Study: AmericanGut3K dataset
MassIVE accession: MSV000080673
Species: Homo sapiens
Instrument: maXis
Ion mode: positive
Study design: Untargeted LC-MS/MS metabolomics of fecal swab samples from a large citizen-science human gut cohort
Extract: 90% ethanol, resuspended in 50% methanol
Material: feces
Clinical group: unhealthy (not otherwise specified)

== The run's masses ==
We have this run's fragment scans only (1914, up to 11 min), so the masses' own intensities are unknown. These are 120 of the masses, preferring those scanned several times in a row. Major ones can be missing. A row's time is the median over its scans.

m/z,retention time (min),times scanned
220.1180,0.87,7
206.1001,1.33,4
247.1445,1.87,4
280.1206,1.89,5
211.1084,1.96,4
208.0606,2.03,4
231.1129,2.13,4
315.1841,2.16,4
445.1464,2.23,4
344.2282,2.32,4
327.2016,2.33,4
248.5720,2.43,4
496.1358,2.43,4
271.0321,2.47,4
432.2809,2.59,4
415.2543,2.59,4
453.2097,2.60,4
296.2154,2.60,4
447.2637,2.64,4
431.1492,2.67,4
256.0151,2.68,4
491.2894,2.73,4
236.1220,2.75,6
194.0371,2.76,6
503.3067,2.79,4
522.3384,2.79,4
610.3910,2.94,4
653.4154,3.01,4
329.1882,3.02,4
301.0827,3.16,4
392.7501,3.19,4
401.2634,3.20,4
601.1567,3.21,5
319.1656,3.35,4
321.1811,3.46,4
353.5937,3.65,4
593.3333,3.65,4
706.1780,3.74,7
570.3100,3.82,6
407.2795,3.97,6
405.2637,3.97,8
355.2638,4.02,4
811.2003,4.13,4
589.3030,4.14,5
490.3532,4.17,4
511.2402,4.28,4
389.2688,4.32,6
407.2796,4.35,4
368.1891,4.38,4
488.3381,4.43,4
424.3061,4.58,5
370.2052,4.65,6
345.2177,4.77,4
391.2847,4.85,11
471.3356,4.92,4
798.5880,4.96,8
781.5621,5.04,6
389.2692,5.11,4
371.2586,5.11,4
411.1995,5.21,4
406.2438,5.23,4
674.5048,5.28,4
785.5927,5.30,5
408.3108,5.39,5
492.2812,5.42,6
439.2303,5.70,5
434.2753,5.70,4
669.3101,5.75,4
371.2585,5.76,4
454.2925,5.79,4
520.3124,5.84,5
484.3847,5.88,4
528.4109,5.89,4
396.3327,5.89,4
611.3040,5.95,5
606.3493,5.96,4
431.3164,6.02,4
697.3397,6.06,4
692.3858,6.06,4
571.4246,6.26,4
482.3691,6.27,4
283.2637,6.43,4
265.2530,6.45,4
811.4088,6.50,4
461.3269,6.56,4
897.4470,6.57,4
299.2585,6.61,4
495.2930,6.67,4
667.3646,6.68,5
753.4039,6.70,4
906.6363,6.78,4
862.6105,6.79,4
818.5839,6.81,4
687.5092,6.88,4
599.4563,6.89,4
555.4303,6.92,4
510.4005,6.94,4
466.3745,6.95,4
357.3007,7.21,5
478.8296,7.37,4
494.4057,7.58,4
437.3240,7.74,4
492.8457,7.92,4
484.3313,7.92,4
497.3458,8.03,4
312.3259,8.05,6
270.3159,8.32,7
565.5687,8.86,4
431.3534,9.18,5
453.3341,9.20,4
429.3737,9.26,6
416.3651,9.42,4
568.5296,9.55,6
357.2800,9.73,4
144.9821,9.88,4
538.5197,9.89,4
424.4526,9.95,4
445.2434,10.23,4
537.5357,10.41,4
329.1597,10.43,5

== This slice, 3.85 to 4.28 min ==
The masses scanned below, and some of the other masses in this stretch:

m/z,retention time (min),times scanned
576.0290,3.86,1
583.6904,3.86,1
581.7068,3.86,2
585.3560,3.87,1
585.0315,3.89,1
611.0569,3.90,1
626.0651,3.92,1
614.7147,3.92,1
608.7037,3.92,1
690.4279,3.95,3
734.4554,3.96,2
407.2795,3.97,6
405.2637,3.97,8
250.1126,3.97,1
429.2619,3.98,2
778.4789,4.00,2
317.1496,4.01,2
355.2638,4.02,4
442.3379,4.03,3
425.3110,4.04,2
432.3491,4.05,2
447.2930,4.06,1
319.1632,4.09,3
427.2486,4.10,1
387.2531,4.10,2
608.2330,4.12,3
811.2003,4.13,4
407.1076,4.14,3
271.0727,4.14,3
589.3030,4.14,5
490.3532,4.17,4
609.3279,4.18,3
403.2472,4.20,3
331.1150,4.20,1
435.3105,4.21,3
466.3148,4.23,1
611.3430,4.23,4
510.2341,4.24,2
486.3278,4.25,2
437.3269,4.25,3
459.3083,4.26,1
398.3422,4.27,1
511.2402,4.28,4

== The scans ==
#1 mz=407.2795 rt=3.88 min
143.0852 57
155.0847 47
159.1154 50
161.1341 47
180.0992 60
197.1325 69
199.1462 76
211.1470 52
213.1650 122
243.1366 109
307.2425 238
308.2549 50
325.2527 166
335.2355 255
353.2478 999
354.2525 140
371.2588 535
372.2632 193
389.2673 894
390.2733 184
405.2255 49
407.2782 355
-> Formula C24H38O5, ion [M+H]+. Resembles 3-alpha-7-beta-12-keto (O=C1CC2C(C(O)CC3CC(O)CCC32C)C2CCC(C(C)CCC(=O)O)C12C) but not peak for peak; possibly an isomer. Class: Lipids and lipid-like molecules / Steroids and steroid derivatives.
Fragment ions:
- m/z 143.0852 C11H11+
- m/z 159.1154 C12H15+
- m/z 197.1325 C15H17+
- m/z 211.1470 C16H19+
- m/z 307.2425 C23H31+
- m/z 325.2527 C23H33O+
- m/z 335.2355 C24H31O+
- m/z 353.2478 C24H33O2+ (loss of 3 H2O)
- m/z 371.2588 C24H35O3+ (loss of 2 H2O)
- m/z 389.2673 C24H37O4+ (loss of H2O)
- m/z 407.2782 C24H39O5+ (precursor)

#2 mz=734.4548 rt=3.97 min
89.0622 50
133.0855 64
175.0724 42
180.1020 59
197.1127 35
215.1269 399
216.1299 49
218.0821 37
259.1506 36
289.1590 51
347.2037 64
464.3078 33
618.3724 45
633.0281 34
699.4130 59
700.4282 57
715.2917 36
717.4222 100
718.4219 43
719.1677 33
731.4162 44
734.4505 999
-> C33H68NO16+; most likely C33H64O16 as [M+NH4]+. No structure assigned. A better scan would help confirm this. (p = 0.86).
Possible structures for C33H64O16 [M+NH4]+ (probability):
- O=C(O)CCCCCCCC(=O)OCCOCCOCCOCCOCCOCCOCCOCCOCCOCCOCCOCCO (in silico) 0.16
- not listed 0.84
Fragment ions:
- m/z 133.0855 C6H13O3+
- m/z 180.1020 C10H14NO2+
- m/z 215.1269 C11H19O4+
- m/z 218.0821 C12H12NO3+
- m/z 289.1590 C21H21O+
- m/z 347.2037 C17H31O7+
- m/z 699.4130 C33H63O15+ (loss of H2O + NH3)
- m/z 717.4222 C33H65O16+ (loss of NH3)
- m/z 718.4219 C32H64NO16+ (loss of CH4)
- m/z 734.4505 C33H68NO16+ (precursor)

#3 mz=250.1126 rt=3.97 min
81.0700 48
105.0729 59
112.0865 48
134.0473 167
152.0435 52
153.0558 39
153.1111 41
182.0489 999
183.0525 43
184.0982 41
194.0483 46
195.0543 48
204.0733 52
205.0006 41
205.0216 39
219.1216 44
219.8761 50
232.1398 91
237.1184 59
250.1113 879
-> Best ion formula, uncertain: C11H16N5S+. A better scan would help confirm this. (p = 0.73).
Possible structures for C11H15N5S [M+H]+ (probability):
- N-(3-methylbut-2-enyl)-2-methylsulfanyl-7H-purin-6-amine, CSc1nc(NCC=C(C)C)c2[nH]cnc2n1 0.17
- not listed 0.83
Fragment ions:
- m/z 81.0700 C6H9+
- m/z 105.0729 C5H13S+
- m/z 112.0865 C5H10N3+
- m/z 182.0489 C6H8N5S+ (loss of C5H8)
- m/z 194.0483 C7H8N5S+ (loss of C4H8)
- m/z 250.1113 C11H16N5S+ (precursor)

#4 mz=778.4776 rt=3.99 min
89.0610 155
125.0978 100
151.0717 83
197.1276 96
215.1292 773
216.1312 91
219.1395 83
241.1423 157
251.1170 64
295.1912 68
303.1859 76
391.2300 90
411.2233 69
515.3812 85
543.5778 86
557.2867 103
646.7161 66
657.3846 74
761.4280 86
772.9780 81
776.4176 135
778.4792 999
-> Composition C35H72NO17+; not identified further. A better scan would help confirm this.

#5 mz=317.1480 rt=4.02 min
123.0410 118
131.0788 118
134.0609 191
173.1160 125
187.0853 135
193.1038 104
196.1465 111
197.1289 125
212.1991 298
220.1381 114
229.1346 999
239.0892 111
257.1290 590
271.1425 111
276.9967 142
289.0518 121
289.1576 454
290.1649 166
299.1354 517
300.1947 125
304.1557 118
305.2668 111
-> Composition C17H21N2O4+; not identified further. A better scan would help confirm this.

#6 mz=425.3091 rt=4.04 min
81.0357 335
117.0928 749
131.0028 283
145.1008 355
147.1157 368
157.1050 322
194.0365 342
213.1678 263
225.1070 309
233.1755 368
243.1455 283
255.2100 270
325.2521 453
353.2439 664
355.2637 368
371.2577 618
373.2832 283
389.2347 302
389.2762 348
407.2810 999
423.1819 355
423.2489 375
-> Best ion formula, uncertain: C21H45O8+. A better scan would help confirm this. Some main peaks are unassigned, so the spectrum may be mixed.

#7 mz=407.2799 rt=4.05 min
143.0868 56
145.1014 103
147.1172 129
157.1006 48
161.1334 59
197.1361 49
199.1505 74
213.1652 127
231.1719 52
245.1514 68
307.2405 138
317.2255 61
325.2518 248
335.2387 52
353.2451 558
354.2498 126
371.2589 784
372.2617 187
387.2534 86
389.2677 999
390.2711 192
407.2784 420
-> Tentative: 3-alpha-7-beta-12-keto (C24H38O5, [M+H]+), CC(CCC(=O)O)C1CCC2C3C(O)CC4CC(O)CCC4(C)C3CC(=O)C12C, or a close isomer. Class: Steroids and steroid derivatives.
Fragment ions:
- m/z 145.1014 C11H13+
- m/z 147.1172 C11H15+
- m/z 157.1006 C12H13+
- m/z 307.2405 C23H31+
- m/z 317.2255 C24H29+
- m/z 325.2518 C23H33O+
- m/z 353.2451 C24H33O2+ (loss of 3 H2O)
- m/z 371.2589 C24H35O3+ (loss of 2 H2O)
- m/z 389.2677 C24H37O4+ (loss of H2O)
- m/z 407.2784 C24H39O5+ (precursor)

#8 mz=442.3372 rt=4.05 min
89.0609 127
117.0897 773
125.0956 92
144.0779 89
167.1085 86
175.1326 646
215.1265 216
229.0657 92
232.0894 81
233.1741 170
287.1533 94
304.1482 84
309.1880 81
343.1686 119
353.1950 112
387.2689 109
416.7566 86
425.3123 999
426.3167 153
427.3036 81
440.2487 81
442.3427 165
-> [M+NH4]+ of C21H44O8; best candidate, uncertain: PPG (7), CC(O)COC(C)COC(C)COC(C)COC(C)COC(C)COC(C)CO. (p = 0.52). Likely class: Organooxygen compounds.
Possible structures for C21H44O8 [M+NH4]+ (probability):
- PPG (7), CC(O)COC(C)COC(C)COC(C)COC(C)COC(C)COC(C)CO 0.52
- CC(O)COCC(C)OCC(C)OCC(C)OCC(C)OCC(C)OCC(C)O 0.05
- not listed 0.43
Fragment ions:
- m/z 125.0956 C8H13O+
- m/z 175.1326 C9H19O3+
- m/z 215.1265 C11H19O4+
- m/z 233.1741 C12H25O4+
- m/z 425.3123 C21H45O8+ (loss of NH3)

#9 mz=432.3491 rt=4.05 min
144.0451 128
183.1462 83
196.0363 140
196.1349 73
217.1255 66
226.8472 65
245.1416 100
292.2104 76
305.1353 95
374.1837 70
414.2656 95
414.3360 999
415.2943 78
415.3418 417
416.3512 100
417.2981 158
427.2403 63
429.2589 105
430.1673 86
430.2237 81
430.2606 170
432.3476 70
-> Best ion formula, uncertain: C27H46NO3+. (p = 0.57).
Fragment ions:
- m/z 144.0451 C9H6NO+
- m/z 414.3360 C27H44NO2+ (loss of H2O)
- m/z 432.3476 C27H46NO3+ (precursor)

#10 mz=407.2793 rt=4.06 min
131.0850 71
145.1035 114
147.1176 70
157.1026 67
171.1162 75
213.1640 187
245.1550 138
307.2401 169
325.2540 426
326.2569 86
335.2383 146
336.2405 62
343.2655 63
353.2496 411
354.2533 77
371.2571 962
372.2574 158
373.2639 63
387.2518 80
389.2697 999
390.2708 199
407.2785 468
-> [M+H]+ of C24H38O5. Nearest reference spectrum 3-alpha-7-beta-12-keto, CC(CCC(=O)O)C1CCC2C3C(O)CC4CC(O)CCC4(C)C3CC(=O)C12C; the fit is partial, so an isomer is as likely. Compound class: Lipids and lipid-like molecules / Steroids and steroid derivatives.
Fragment ions:
- m/z 131.0850 C10H11+
- m/z 171.1162 C13H15+
- m/z 213.1640 C16H21+
- m/z 307.2401 C23H31+
- m/z 325.2540 C23H33O+
- m/z 335.2383 C24H31O+
- m/z 371.2571 C24H35O3+ (loss of 2 H2O)
- m/z 389.2697 C24H37O4+ (loss of H2O)
- m/z 407.2785 C24H39O5+ (precursor)

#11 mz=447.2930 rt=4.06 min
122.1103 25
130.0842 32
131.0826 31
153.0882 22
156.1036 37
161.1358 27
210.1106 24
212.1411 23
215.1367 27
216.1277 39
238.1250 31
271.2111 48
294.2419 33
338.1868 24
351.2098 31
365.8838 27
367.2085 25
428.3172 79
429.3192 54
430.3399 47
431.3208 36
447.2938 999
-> Appears at about the same time as scan 8, and together they fit one molecule, C21H44O8, as [M+NH4]+ there and [M+Na]+ here. So this ion is probably C21H44NaO8+.

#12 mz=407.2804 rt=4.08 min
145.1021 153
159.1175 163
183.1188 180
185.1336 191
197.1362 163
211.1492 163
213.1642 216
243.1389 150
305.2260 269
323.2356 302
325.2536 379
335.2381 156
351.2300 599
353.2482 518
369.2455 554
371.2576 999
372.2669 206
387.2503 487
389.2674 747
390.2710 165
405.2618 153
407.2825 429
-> Composition C24H39O5+; not identified further. (p = 1.00). Likely class: Steroids and steroid derivatives.
Fragment ions:
- m/z 159.1175 C12H15+
- m/z 213.1642 C16H21+
- m/z 305.2260 C23H29+
- m/z 323.2356 C23H31O+
- m/z 325.2536 C23H33O+
- m/z 335.2381 C24H31O+
- m/z 353.2482 C24H33O2+ (loss of 3 H2O)
- m/z 371.2576 C24H35O3+ (loss of 2 H2O)
- m/z 372.2669 C24H36O3+•
- m/z 389.2674 C24H37O4+ (loss of H2O)
- m/z 407.2825 C24H39O5+ (precursor)

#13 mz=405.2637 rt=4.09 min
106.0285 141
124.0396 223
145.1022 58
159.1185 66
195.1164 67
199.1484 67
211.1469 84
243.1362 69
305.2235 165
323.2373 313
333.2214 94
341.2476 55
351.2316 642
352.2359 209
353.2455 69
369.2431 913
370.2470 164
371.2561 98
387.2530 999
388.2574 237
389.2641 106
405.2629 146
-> [M+H]+ of C24H36O5. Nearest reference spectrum 3a-7,12-diketo-cholanic-acid, CC(CCC(=O)O)C1CCC2C3C(=O)CC4CC(O)CCC4(C)C3CC(=O)C12C; the fit is partial, so an isomer is as likely. Compound class: Steroids and steroid derivatives.
Fragment ions:
- m/z 195.1164 C15H15+
- m/z 199.1484 C15H19+
- m/z 211.1469 C16H19+
- m/z 243.1362 C16H19O2+
- m/z 323.2373 C23H31O+
- m/z 333.2214 C24H29O+
- m/z 341.2476 C23H33O2+ (loss of CH2O2 + H2O)
- m/z 351.2316 C24H31O2+ (loss of 3 H2O)
- m/z 369.2431 C24H33O3+ (loss of 2 H2O)
- m/z 387.2530 C24H35O4+ (loss of H2O)
- m/z 405.2629 C24H37O5+ (precursor)

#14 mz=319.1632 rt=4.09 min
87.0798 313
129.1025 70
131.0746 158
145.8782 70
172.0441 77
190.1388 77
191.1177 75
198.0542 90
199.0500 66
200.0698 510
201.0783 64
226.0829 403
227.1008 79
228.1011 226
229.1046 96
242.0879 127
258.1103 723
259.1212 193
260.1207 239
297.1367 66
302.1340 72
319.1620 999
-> [M+H]+ of C15H21F3N2O2: Fluvoxamine, COCCCCC(=NOCCN)c1ccc(C(F)(F)F)cc1. (p = 0.98). Likely class: Benzene and substituted derivatives.
Possible structures for C15H21F3N2O2 [M+H]+ (probability):
- Fluvoxamine, COCCCCC(=NOCCN)c1ccc(C(F)(F)F)cc1 0.98
- not listed 0.02
Fragment ions:
- m/z 87.0798 C5H11O+
- m/z 129.1025 C6H13N2O+
- m/z 190.1388 C10H18F2N+
- m/z 226.0829 C12H11F3N+
- m/z 227.1008 C8H14F3N2O2+ (loss of C7H8)
- m/z 258.1103 C13H15F3NO+ (loss of C2H7NO)
- m/z 302.1340 C15H19F3NO2+ (loss of NH3)
- m/z 319.1620 C15H22F3N2O2+ (precursor)

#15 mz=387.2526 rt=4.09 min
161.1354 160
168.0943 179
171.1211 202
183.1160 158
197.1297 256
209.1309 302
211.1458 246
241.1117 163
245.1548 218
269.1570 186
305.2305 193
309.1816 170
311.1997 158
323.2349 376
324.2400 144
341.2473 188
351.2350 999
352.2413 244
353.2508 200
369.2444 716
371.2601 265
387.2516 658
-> Composition C24H35O4+; not identified further. A better scan would help confirm this.

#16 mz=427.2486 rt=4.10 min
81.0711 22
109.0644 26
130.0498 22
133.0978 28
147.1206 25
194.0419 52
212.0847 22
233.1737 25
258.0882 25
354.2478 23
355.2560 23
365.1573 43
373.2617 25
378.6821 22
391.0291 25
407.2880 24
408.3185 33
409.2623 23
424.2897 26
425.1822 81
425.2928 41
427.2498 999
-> Best ion formula, uncertain: C26H35O5+. A better scan would help confirm this.

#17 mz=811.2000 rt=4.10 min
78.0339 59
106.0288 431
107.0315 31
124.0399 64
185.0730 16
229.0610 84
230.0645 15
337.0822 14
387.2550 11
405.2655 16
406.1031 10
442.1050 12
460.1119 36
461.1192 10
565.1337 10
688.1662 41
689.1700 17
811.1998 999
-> [M+H]+ of C42H30N6O12, probably inositol hexanicotinate, O=C(OC1C(OC(=O)c2cccnc2)C(OC(=O)c2cccnc2)C(OC(=O)c2cccnc2)C(OC(=O)c2cccnc2)C1OC(=O)c1cccnc1)c1cccnc1. (p = 0.81). Likely class: Carboxylic acids and derivatives.
Possible structures for C42H30N6O12 [M+H]+ (probability):
- inositol hexanicotinate, O=C(OC1C(OC(=O)c2cccnc2)C(OC(=O)c2cccnc2)C(OC(=O)c2cccnc2)C(OC(=O)c2cccnc2)C1OC(=O)c1cccnc1)c1cccnc1 0.81
- not listed 0.19
Fragment ions:
- m/z 78.0339 C5H4N+
- m/z 106.0288 C6H4NO+
- m/z 124.0399 C6H6NO2+
- m/z 229.0610 C12H9N2O3+
- m/z 811.1998 C42H31N6O12+ (precursor)

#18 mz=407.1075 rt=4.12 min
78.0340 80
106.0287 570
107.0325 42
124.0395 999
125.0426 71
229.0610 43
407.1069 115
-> By mass alone: 124.0395 C6H6NO2+, 78.0340 C5H4N+.

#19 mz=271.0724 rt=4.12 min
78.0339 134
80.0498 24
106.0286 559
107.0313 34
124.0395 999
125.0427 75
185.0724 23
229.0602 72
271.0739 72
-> Tentative formulas, best first: C14H11N2O4+ 0.24. By mass alone: 124.0395 C6H6NO2+, 78.0339 C5H4N+.

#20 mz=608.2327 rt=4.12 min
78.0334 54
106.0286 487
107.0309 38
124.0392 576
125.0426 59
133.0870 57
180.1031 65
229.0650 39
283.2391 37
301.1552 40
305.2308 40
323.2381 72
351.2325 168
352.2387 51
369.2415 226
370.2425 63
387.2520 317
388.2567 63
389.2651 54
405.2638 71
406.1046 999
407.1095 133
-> Best ion formula, uncertain: C29H38NO13+. (p = 0.50).
Possible structures for C29H37NO13 [M+H]+ (probability):
- CC(=O)OCC12C(OC(=O)c3cccnc3)CC3C(OC(C)=O)C1(OC3(C)C)C(C)(O)C(O)C(OC(C)=O)C2OC(C)=O 0.13
- not listed 0.87
Fragment ions:
- m/z 78.0334 C5H4N+
- m/z 106.0286 C6H4NO+
- m/z 124.0392 C6H6NO2+
- m/z 323.2381 C23H31O+
- m/z 351.2325 C24H31O2+
- m/z 369.2415 C24H33O3+
- m/z 387.2520 C24H35O4+

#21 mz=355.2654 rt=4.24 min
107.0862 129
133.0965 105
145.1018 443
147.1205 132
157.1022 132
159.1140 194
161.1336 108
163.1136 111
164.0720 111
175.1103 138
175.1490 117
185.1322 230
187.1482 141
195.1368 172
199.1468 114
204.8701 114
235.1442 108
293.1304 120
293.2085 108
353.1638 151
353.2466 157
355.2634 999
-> Composition C24H35O2+; not identified further. A better scan would help confirm this.

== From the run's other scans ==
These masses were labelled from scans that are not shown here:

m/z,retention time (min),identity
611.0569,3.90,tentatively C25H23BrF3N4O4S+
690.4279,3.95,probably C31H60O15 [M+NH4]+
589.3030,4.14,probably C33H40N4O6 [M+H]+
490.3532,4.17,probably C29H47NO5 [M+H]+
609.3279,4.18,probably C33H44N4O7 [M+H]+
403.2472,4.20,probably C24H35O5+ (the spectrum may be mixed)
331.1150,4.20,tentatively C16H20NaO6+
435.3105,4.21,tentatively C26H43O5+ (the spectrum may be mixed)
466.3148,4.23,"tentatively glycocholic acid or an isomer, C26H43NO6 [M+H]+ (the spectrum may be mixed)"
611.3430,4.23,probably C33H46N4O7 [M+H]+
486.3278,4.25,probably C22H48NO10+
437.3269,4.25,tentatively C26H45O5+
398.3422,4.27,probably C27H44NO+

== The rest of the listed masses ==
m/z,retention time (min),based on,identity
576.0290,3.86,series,"probably a PEG-type polymer or detergent, one of a series with steps of C2H4O"
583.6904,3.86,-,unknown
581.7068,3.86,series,"probably a PEG-type polymer or detergent, one of a series with steps of C2H4O"
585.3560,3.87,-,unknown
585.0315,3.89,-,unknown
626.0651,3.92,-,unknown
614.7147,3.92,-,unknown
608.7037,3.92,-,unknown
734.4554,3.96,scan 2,probably C33H64O16 [M+NH4]+
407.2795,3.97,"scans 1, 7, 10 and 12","tentatively 3-alpha-7-beta-12-keto or an isomer, C24H38O5 [M+H]+"
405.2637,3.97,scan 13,"tentatively 3a-7,12-diketo-cholanic-acid or an isomer, C24H36O5 [M+H]+"
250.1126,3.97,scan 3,tentatively C11H16N5S+
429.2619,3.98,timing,probably [M+Na]+ of the molecule that gives 407.2795 (tentatively 3-alpha-7-beta-12-keto or an isomer)
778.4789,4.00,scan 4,probably C35H72NO17+
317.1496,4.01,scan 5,probably C17H21N2O4+
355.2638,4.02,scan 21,probably C24H35O2+
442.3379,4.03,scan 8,"tentatively PPG (7), C21H44O8 [M+NH4]+, usually a lab contaminant"
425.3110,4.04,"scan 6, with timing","probably [M+H]+ of the molecule that gives 442.3379 (tentatively PPG (7)), usually a lab contaminant"
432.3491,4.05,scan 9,tentatively C27H46NO3+
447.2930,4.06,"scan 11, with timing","probably [M+Na]+ of the molecule that gives 442.3379 (tentatively PPG (7)), usually a lab contaminant"
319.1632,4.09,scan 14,"Fluvoxamine, C15H21F3N2O2 [M+H]+"
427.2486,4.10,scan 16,tentatively C26H35O5+
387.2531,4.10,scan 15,probably C24H35O4+
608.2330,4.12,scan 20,tentatively C29H38NO13+
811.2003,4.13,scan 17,"likely inositol hexanicotinate, C42H30N6O12 [M+H]+"
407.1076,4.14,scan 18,unknown
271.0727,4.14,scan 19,unknown
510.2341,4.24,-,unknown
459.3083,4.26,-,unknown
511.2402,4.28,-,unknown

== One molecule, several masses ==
- At 3.97 min, 2 masses probably come from one molecule, tentatively 3-alpha-7-beta-12-keto or an isomer (C24H38O5): 407.2795 [M+H]+ and 429.2619 [M+Na]+.
- At 4.03 min, 3 masses probably come from one molecule, tentatively PPG (7) (C21H44O8), usually a lab contaminant: 442.3379 [M+NH4]+, 425.3110 [M+H]+ and 447.2930 [M+Na]+.